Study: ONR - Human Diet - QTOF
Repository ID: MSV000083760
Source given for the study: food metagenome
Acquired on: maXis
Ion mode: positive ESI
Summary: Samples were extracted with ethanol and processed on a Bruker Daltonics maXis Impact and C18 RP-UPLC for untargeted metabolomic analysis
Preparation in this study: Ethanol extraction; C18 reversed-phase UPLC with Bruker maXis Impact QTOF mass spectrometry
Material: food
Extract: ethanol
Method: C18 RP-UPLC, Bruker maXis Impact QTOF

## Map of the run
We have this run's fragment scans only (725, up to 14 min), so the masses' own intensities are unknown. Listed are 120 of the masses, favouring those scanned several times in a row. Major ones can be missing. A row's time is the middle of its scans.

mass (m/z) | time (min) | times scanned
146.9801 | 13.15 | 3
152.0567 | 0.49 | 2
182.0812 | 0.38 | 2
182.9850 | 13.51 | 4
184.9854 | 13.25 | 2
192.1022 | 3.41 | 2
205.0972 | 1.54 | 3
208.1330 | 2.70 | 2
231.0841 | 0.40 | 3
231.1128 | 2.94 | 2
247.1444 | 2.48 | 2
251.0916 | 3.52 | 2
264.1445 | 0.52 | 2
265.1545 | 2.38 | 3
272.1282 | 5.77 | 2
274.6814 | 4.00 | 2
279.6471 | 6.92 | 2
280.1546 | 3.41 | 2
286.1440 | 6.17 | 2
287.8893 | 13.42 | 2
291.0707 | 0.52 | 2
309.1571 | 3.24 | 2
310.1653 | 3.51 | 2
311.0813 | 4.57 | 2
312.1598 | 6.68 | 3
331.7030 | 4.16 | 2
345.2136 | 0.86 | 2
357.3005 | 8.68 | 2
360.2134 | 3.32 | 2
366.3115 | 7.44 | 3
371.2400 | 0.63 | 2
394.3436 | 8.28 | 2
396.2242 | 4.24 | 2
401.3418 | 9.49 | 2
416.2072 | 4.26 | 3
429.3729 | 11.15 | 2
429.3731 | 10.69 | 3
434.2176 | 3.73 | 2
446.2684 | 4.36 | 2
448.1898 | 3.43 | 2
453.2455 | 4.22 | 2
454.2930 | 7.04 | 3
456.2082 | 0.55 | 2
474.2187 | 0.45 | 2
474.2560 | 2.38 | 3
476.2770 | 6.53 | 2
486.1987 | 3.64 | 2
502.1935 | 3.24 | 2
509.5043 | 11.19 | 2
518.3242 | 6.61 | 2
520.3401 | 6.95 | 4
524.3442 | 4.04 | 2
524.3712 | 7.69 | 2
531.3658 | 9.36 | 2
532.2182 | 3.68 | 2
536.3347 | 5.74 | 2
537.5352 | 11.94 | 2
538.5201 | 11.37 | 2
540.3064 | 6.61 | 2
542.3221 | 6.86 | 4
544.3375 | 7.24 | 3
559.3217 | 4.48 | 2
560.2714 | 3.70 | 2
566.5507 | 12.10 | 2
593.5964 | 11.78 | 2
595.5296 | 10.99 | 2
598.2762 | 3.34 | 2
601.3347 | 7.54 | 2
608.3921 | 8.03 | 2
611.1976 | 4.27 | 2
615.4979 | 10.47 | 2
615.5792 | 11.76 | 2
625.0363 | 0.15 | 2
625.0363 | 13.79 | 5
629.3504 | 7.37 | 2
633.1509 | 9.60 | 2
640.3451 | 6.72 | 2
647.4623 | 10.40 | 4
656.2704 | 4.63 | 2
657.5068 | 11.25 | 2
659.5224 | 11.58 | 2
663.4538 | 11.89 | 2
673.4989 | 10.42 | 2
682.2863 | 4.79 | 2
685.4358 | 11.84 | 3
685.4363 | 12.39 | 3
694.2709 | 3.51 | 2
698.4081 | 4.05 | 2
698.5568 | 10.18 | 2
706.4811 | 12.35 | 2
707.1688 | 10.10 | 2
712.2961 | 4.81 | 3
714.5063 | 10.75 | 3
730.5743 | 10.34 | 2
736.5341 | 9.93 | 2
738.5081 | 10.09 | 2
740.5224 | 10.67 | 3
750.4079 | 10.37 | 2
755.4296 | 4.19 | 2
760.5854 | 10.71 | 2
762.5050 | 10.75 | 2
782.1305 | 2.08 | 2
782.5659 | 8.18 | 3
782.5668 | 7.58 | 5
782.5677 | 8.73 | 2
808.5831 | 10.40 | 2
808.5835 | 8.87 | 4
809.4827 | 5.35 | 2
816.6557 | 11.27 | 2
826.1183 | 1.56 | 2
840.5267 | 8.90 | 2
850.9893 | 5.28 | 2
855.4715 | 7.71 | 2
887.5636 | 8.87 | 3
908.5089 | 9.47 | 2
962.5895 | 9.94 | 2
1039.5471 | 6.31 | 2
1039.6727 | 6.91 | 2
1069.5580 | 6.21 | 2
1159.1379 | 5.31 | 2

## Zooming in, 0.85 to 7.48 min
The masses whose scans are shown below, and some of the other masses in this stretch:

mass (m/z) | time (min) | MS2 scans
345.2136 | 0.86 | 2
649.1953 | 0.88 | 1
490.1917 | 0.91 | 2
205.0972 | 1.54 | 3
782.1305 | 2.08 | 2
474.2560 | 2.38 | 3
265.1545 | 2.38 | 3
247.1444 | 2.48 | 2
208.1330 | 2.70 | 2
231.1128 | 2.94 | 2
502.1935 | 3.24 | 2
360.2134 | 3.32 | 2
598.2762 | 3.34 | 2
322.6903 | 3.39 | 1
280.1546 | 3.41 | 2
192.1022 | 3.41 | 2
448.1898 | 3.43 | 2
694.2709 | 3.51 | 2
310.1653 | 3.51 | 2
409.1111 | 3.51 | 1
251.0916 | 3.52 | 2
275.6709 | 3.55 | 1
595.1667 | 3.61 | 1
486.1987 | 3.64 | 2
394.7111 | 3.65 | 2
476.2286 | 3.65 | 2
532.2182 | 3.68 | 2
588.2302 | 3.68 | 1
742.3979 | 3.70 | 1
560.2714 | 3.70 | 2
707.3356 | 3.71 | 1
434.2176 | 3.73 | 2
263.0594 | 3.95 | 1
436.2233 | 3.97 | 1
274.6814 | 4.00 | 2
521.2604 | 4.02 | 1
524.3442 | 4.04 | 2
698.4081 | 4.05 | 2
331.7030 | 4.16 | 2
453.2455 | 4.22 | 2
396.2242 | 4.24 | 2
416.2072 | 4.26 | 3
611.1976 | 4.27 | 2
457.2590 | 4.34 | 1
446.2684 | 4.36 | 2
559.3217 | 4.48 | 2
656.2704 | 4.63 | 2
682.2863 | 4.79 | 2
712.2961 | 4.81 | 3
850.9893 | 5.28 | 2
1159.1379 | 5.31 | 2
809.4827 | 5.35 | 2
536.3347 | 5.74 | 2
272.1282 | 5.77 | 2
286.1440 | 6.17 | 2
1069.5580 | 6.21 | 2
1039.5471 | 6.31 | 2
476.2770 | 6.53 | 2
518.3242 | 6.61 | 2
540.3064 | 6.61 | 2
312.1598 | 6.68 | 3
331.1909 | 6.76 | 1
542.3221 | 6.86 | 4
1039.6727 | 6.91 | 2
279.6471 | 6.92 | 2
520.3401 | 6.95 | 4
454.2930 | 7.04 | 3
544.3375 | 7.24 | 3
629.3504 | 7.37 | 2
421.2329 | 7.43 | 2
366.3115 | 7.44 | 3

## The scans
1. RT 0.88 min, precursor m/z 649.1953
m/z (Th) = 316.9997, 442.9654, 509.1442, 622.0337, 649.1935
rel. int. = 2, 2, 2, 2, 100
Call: Best ion formula, uncertain: C25H38NaO18+.

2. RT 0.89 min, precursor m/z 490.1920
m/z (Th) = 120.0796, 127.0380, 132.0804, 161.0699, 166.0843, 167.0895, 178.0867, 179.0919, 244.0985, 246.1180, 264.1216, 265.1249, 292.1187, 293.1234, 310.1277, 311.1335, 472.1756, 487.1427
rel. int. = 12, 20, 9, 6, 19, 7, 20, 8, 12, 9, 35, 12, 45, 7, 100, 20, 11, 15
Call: Ion C21H32NO12+, likely [M+H]+ of C21H31NO12; structure open.

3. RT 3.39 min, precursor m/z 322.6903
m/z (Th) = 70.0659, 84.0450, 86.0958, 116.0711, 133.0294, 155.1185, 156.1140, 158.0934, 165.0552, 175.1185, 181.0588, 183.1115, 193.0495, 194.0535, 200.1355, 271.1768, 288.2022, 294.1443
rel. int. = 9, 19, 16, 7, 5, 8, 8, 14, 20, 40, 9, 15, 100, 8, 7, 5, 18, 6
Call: Small ions: 116.0711 C5H10NO2+, 84.0450 C4H6NO+. Often a marker: 84.0450 (glutamate or glutamine fragment); isomers are possible.

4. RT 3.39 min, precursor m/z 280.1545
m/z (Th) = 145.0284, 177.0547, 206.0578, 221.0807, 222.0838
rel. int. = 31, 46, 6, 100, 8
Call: Likely Feruloylcholine, COc1cc(C=CC(=O)OCC[N+](C)(C)C)ccc1O (C15H22NO4, [M]+). Confidence 0.77. Likely class: Cinnamic acids and derivatives.
Peaks: 145.0284 C9H5O2+; 177.0547 C10H9O3+ feruloyl acylium; 221.0807 C12H13O4+ (*CCOC(=O)C=Cc1ccc(O)c(OC)c1)
Ranked candidates for C15H22NO4 [M]+: Feruloylcholine, COc1cc(C=CC(=O)OCC[N+](C)(C)C)ccc1O, p=77%; COc1ccc(C=CC(=O)OCC[N+](C)(C)C)cc1O, p=5%; not listed, p=18%

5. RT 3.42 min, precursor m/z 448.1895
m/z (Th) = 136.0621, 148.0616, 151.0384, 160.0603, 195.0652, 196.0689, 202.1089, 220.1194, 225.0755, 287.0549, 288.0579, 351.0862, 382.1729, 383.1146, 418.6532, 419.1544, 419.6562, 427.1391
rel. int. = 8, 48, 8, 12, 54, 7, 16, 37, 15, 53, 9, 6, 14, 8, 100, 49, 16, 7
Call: Small ions: 160.0603 C6H10NO4+, 148.0616 C6H6N5+, 136.0621 C5H6N5+.

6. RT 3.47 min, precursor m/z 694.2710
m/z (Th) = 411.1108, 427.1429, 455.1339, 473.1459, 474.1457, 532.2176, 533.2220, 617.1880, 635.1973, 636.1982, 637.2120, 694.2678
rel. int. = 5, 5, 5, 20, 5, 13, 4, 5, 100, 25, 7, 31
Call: Precursor loses C3H9N to 635.1973, C6H10O5 to 532.2176.

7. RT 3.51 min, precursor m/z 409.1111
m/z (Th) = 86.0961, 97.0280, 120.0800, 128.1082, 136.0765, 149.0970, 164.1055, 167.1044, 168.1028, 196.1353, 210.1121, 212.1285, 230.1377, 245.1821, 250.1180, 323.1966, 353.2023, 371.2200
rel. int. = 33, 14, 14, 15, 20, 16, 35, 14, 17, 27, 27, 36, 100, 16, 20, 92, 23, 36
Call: Small ions: 97.0280 C5H5O2+, 86.0961 C5H12N+. Often a marker: 86.0961 (leucine or isoleucine immonium); isomers are possible.

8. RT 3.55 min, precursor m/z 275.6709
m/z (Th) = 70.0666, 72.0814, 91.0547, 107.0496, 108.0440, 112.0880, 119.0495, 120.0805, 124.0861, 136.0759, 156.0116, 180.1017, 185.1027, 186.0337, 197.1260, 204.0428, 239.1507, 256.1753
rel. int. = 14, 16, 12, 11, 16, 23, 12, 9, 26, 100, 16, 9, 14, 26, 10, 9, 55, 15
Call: No confident match or formula.

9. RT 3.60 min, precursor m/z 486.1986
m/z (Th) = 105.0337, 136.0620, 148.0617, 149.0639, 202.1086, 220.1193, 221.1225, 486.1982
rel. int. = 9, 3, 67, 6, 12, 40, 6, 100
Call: Best ion formula, uncertain: C23H28N5O7+. Confidence 0.90.
Peaks: 105.0337 C7H5O+; 136.0620 C5H6N5+; 148.0617 C6H6N5+; 202.1086 C10H12N5+; 220.1193 C10H14N5O+; 486.1982 precursor

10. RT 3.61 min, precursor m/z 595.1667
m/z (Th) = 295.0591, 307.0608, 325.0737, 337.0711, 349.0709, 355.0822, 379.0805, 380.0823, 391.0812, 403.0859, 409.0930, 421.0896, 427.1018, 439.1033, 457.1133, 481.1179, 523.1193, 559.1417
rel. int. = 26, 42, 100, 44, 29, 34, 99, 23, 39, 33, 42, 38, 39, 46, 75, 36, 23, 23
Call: Ion formula C27H31O15+; adduct and structure open.

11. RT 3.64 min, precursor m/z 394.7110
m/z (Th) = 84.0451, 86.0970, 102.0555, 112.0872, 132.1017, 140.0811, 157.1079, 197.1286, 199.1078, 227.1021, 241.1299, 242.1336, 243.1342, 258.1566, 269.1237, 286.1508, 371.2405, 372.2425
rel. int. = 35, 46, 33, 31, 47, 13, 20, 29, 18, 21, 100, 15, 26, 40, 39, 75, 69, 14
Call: Small ions: 132.1017 C6H14NO2+, 112.0872 C5H10N3+, 102.0555 C4H8NO2+.

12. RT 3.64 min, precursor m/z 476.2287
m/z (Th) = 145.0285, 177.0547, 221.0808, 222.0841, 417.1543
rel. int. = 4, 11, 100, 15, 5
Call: Best ion formula, uncertain: C25H34NO8+. Confidence 0.62.
Peaks: 145.0285 C9H5O2+; 177.0547 C10H9O3+; 221.0808 C12H13O4+; 417.1543 C22H25O8+ (loss of C3H9N)

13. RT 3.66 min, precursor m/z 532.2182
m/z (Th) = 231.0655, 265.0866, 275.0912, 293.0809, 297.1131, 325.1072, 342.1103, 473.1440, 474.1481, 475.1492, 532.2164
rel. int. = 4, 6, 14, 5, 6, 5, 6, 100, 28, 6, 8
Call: Ion C27H34NO10+, likely [M]+ of C27H34NO10; structure open. This scan alone may not settle the call. Confidence 0.74.
Peaks: 231.0655 C13H11O4+; 265.0866 C17H13O3+; 275.0912 C15H15O5+; 293.0809 C18H13O4+; 297.1131 C18H17O4+; 325.1072 C19H17O5+; 473.1440 C24H25O10+ (loss of C3H9N); 532.2164 precursor

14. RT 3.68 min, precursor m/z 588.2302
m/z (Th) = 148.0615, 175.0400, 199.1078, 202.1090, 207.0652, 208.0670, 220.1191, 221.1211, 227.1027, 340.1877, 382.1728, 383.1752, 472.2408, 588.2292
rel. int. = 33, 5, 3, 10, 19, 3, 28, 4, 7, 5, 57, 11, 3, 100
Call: Best ion formula, uncertain: C27H34N5O10+. Confidence 0.54.
Peaks: 175.0400 C10H7O3+; 199.1078 C9H15N2O3+; 202.1090 C10H12N5+; 207.0652 C11H11O4+; 227.1027 C10H15N2O4+; 340.1877 C16H26N3O5+; 382.1728 C16H24N5O6+; 588.2292 precursor
Ranked candidates for C27H33N5O10 [M+H]+: COc1cc(C=CC(=O)OCC2OC(OCC(C)=CCNc3ncnc4nc[nH]c34)C(O)C(O)C2O)cc(OC)c1O (in silico), p=10%; not listed, p=90%

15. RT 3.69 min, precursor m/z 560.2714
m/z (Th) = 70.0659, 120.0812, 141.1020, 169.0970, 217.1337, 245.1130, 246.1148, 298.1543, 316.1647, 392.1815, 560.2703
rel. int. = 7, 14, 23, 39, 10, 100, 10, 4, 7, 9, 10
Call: Likely CC(N)C(=O)N1CCCC1C(=O)NC(Cc1ccccc1)C(=O)N1CCCC1C(=O)NC(CCC(=O)O)C(=O)O or a close isomer (C27H37N5O8, [M+H]+). Confidence 0.78. Likely class: Polypeptides.
Peaks: 70.0659 C4H8N+; 120.0812 C8H10N+; 141.1020 C7H13N2O+; 169.0970 C8H13N2O2+; 217.1337 C13H17N2O+; 245.1130 C10H17N2O5+; 298.1543 C17H20N3O2+; 392.1815 C19H26N3O6+; 560.2703 precursor

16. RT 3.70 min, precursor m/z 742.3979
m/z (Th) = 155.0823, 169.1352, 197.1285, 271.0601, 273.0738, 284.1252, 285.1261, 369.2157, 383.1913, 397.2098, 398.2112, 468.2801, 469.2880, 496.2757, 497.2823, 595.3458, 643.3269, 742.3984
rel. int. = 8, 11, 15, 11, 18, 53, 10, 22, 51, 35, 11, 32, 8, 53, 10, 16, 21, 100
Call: [M+H]+ of C33H55N7O12; a weak lead is CCC(C)C(NC(=O)C(CCC(=O)O)NC(=O)CNC(=O)C1CCCN1C(=O)C(N)C(C)C)C(=O)NC(C(=O)NC(CCC(=O)O)C(=O)O)C(C)C or something close to it. Confidence 0.61.
Peaks: 155.0823 C7H11N2O2+; 197.1285 C10H17N2O2+; 271.0601 C15H11O5+; 273.0738 C11H9N6O3+; 383.1913 C16H31O10+; 397.2098 C20H31NO7+•; 468.2801 C21H42NO10+; 469.2880 C19H41N4O9+; 497.2823 C20H41N4O10+; 742.3984 precursor

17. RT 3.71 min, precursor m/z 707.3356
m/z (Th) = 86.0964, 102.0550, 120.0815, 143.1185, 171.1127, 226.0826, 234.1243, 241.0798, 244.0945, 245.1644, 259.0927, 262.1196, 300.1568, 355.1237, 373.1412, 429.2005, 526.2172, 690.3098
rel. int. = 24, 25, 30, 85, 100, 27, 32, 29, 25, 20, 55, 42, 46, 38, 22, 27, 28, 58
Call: Best ion formula, uncertain: C31H47N8O11+. This spectrum alone may not be enough to confirm it. Confidence 0.59.
Peaks: 86.0964 C5H12N+; 102.0550 C4H8NO2+; 120.0815 C8H10N+; 143.1185 C7H15N2O+; 171.1127 C8H15N2O2+; 226.0826 C9H12N3O4+; 234.1243 C12H16N3O2+; 244.0945 C10H10N7O+; 245.1644 C15H21N2O+; 259.0927 C10H15N2O6+; 262.1196 C13H16N3O3+; 300.1568 C14H18N7O+; 373.1412 C20H17N6O2+; 429.2005 C19H25N8O4+; 690.3098 C31H44N7O11+ (loss of NH3)
Ranked candidates for C31H46N8O11 [M+H]+: CC(C)C(NC(=O)C1CCCN1C(=O)C(Cc1cnc[nH]1)NC(=O)C(CCC(=O)O)NC(=O)C(CCC(=O)O)NC(=O)C1CCCN1)C(=O)O (in silico), p=10%; not listed, p=90%

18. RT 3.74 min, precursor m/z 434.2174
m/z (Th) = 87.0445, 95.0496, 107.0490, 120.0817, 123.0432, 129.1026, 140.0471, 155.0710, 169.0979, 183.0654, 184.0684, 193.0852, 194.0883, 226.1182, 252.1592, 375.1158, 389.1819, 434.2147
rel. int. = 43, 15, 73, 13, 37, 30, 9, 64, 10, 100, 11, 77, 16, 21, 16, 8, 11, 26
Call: Small ions: 129.1026 C6H13N2O+, 107.0490 C7H7O+, 95.0496 C6H7O+, 87.0445 C4H7O2+.

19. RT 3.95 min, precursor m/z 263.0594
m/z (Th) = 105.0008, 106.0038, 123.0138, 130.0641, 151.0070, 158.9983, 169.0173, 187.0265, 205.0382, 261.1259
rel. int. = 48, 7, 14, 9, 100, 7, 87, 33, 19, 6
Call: Likely calcium adduct ion: CaC12H15O4+. Confidence 0.75.

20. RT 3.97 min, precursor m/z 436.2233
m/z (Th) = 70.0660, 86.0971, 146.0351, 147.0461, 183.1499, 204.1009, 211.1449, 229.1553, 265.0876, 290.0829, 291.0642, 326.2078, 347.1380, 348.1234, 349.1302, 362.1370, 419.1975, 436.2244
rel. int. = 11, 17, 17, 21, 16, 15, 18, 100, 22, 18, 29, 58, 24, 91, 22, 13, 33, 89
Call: Best ion formula, uncertain: C25H30N3O4+. Confidence 0.54.
Peaks: 70.0660 C4H8N+; 86.0971 C5H12N+; 146.0351 C7H4N3O+; 183.1499 C10H19N2O+; 211.1449 C11H19N2O2+; 229.1553 C11H21N2O3+; 291.0642 C16H9N3O3+•; 348.1234 C21H18NO4+ (loss of C4H12N2); 349.1302 C21H19NO4+•; 419.1975 C25H27N2O4+ (loss of NH3); 436.2244 precursor

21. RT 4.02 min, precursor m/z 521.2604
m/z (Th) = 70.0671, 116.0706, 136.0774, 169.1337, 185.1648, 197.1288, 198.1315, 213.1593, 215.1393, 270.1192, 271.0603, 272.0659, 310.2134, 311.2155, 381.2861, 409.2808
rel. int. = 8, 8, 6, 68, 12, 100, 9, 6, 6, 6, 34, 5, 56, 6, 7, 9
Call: Best ion formula, uncertain: C25H37N4O8+. This spectrum alone may not be enough to confirm it. Confidence 0.65.
Peaks: 116.0706 C5H10NO2+; 169.1337 C9H17N2O+; 185.1648 C10H21N2O+; 197.1288 C10H17N2O2+; 213.1593 C11H21N2O2+; 215.1393 C10H19N2O3+; 270.1192 C9H20NO8+; 271.0603 C15H11O5+; 310.2134 C16H28N3O3+
Ranked candidates for C25H36N4O8 [M+H]+: CCC(C)C(NC(=O)C1CCCN1C(=O)C(N)Cc1ccc(O)cc1)C(=O)NC(CCC(=O)O)C(=O)O (in silico), p=8%; CC(C)CC(NC(=O)C1CCCN1C(=O)C(N)Cc1ccc(O)cc1)C(=O)NC(CCC(=O)O)C(=O)O (in silico), p=3%; not listed, p=89%

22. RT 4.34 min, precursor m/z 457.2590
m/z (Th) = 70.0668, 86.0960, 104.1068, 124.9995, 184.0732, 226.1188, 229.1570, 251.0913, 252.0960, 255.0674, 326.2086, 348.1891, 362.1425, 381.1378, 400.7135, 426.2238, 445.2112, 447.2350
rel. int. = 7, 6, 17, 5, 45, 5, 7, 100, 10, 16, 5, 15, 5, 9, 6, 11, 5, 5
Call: Small ions: 104.1068 C5H14NO+, 86.0960 C5H12N+. Often a marker: 104.1068 (choline); isomers are possible.

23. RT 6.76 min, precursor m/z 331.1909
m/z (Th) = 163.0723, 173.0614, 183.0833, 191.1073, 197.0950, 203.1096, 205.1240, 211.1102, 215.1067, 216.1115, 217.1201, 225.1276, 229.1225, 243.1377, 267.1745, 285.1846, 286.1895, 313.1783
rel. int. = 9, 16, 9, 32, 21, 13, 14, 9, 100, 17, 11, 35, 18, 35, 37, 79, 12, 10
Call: Tentatively Carnosol, CC(C)c1cc2c(c(O)c1O)C13CCCC(C)(C)C1CC2OC3=O (C20H26O4, [M+H]+). Confidence 0.64. Likely class: Prenol lipids.
Peaks: 191.1073 C12H15O2+; 215.1067 C14H15O2+; 225.1276 C16H17O+; 229.1225 C15H17O2+; 243.1377 C16H19O2+ (loss of C4H8O2); 267.1745 C19H23O+ (loss of CH2O2 + H2O); 285.1846 C19H25O2+ (loss of CH2O2)
Ranked candidates for C20H26O4 [M+H]+: Carnosol, CC(C)c1cc2c(c(O)c1O)C13CCCC(C)(C)C1CC2OC3=O, p=64%; CC(C)c1cc2c(c(O)c1O)C1C3CCC(C)(C)C1CC2OC3=O, p=5%; CC(C)c1cc(O)c2c(c1O)C1CC3C(C)(C)CCCC23C(=O)O1, p=4%; CC(C)C1=CC(=O)C2=C(CCC3C(C)(C)CCCC23C(=O)O)C1=O, p=3%; not listed, p=24%

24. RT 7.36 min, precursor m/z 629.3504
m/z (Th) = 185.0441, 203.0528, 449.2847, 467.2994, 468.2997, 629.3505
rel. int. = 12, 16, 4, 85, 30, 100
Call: Ion C30H54NaO12+, likely [M+Na]+ of C30H54O12; structure open. Confidence 0.97.
Peaks: 185.0441 C8H9O5+; 203.0528 C6H12NaO6+; 467.2994 C24H44NaO7+; 629.3505 precursor
Ranked candidates for C30H54O12 [M+Na]+: CCCCCCCCC=CCCCCCCCC(=O)OCC1OC(CO)(OC2OC(CO)C(O)C(O)C2O)C(O)C1O, p=12%; CCCCCCCCC=CCCCCCCCC(=O)OCC1OC(OC2OC(CO)C(O)C(O)C2O)C(O)C(O)C1O, p=6%; CCCCCCCCC=CCCCCCCCC(=O)OC1C(O)C(CO)OC1(CO)OC1OC(CO)C(O)C(O)C1O, p=6%; CCCCCCCCC=CCCCCCCCC(=O)OCC1OC(OC2(CO)OC(CO)C(O)C2O)C(O)C(O)C1O, p=6%; CCCCCCCCC=CCCCCCCCC(=O)OCC1(OC2OC(CO)C(O)C(O)C2O)OC(CO)C(O)C1O, p=4%; not listed, p=66%

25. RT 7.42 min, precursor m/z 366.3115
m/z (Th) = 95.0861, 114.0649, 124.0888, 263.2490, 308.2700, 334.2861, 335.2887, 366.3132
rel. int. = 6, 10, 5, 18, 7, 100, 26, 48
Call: Best ion formula, uncertain: C21H40N3O2+. Confidence 0.77.
Peaks: 95.0861 C7H11+; 263.2490 C17H31N2+; 308.2700 C18H34N3O+ (loss of C3H6O); 334.2861 C20H36N3O+ (loss of CH4O); 366.3132 precursor

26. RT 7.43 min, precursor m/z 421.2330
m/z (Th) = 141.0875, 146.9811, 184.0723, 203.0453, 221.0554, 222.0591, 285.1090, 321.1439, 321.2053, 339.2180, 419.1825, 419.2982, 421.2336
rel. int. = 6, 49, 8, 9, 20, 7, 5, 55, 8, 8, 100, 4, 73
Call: Ion formula C18H39NaO7P+; adduct and structure open. Confidence 1.00. Likely class: Organic phosphoric acids and derivatives.
Peaks: 146.9811 C2H5NaO4P+; 203.0453 C6H13NaO4P+; 221.0554 C6H15NaO5P+; 285.1090 C10H22O7P+; 321.1439 C12H27NaO6P+; 421.2336 precursor

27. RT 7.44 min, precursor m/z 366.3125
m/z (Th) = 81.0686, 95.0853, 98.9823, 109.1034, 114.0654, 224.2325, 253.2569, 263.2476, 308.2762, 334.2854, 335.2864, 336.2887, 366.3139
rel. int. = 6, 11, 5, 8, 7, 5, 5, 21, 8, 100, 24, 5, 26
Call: Best ion formula, uncertain: C21H40N3O2+. This scan alone may not settle the call. Confidence 0.73.
Peaks: 95.0853 C7H11+; 114.0654 C4H8N3O+; 263.2476 C17H31N2+; 334.2854 C20H36N3O+ (loss of CH4O); 366.3139 precursor

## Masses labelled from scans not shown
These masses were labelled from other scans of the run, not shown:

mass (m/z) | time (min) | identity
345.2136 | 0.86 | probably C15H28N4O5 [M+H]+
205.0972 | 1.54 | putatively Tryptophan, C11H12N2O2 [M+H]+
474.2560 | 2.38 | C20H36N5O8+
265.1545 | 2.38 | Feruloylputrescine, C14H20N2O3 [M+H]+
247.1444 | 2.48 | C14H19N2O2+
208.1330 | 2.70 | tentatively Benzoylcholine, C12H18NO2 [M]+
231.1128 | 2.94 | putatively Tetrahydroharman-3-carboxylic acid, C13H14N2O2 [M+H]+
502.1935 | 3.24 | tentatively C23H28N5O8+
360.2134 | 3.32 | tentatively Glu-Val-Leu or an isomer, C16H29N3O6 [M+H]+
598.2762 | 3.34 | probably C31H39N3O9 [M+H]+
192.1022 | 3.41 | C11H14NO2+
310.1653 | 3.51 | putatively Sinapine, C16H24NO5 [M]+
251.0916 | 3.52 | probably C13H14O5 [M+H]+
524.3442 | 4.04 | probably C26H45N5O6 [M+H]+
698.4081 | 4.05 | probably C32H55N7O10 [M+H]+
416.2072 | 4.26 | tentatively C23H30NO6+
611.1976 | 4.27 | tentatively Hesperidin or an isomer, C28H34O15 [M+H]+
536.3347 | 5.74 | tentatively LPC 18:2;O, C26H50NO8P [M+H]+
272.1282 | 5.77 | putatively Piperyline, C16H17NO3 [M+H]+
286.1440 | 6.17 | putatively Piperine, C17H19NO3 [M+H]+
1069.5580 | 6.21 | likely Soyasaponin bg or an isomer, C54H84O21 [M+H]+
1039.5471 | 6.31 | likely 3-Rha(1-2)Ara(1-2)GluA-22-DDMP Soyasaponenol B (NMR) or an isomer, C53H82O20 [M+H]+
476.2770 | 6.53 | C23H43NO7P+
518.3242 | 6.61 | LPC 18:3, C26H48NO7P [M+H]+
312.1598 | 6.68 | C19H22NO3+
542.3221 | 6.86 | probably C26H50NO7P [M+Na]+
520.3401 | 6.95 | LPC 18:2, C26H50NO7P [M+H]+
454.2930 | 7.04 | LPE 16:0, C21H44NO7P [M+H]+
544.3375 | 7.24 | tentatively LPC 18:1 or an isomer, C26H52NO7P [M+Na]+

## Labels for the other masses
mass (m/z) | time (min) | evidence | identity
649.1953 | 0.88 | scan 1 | tentatively C25H38NaO18+
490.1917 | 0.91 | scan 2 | probably C21H31NO12 [M+H]+
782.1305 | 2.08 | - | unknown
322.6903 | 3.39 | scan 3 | unknown
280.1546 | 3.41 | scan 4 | likely Feruloylcholine, C15H22NO4 [M]+
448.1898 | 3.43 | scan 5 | unknown
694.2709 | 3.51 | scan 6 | unknown
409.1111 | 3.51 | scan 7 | unknown
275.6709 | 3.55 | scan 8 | unknown
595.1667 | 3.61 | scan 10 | probably C27H31O15+
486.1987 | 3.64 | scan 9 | tentatively C23H28N5O7+
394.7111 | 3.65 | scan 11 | unknown
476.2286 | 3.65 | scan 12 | tentatively C25H34NO8+
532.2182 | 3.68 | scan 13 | probably C27H34NO10 [M]+
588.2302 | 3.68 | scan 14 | tentatively C27H34N5O10+
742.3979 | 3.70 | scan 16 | tentatively CCC(C)C(NC(=O)C(CCC(=O)O)NC(=O)CNC(=O)C1CCCN1C(=O)C(N)C(C)C)C(=O)NC(C(=O)NC(CCC(=O)O)C(=O)O)C(C)C or an isomer, C33H55N7O12 [M+H]+
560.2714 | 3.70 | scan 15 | likely CC(N)C(=O)N1CCCC1C(=O)NC(Cc1ccccc1)C(=O)N1CCCC1C(=O)NC(CCC(=O)O)C(=O)O or an isomer, C27H37N5O8 [M+H]+
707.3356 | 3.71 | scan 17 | tentatively C31H47N8O11+
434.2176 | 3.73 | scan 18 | unknown
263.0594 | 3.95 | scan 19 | probably a calcium adduct ion
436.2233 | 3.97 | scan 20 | tentatively C25H30N3O4+
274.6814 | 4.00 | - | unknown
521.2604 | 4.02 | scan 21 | tentatively C25H37N4O8+
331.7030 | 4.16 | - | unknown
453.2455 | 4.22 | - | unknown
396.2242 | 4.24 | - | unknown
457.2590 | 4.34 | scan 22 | unknown
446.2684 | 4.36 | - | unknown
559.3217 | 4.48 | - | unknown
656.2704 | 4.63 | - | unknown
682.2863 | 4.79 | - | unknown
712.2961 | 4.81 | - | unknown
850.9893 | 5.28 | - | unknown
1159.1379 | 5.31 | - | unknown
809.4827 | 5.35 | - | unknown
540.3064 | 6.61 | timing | probably [M+Na]+ of the molecule that gives 518.3242 (LPC 18:3)
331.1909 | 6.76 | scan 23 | tentatively Carnosol, C20H26O4 [M+H]+
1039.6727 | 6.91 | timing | probably [2M+H]+ of the molecule that gives 520.3401 (LPC 18:2)
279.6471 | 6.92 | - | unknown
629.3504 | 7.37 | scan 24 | probably C30H54O12 [M+Na]+
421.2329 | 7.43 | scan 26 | C18H39NaO7P+
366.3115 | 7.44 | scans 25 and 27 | tentatively C21H40N3O2+

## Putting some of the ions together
- At 6.61 min, 2 masses probably come from one molecule, LPC 18:3 (C26H48NO7P): 518.3242 [M+H]+ and 540.3064 [M+Na]+.
- At 6.95 min, 2 masses probably come from one molecule, LPC 18:2 (C26H50NO7P): 520.3401 [M+H]+ and 1039.6727 [2M+H]+.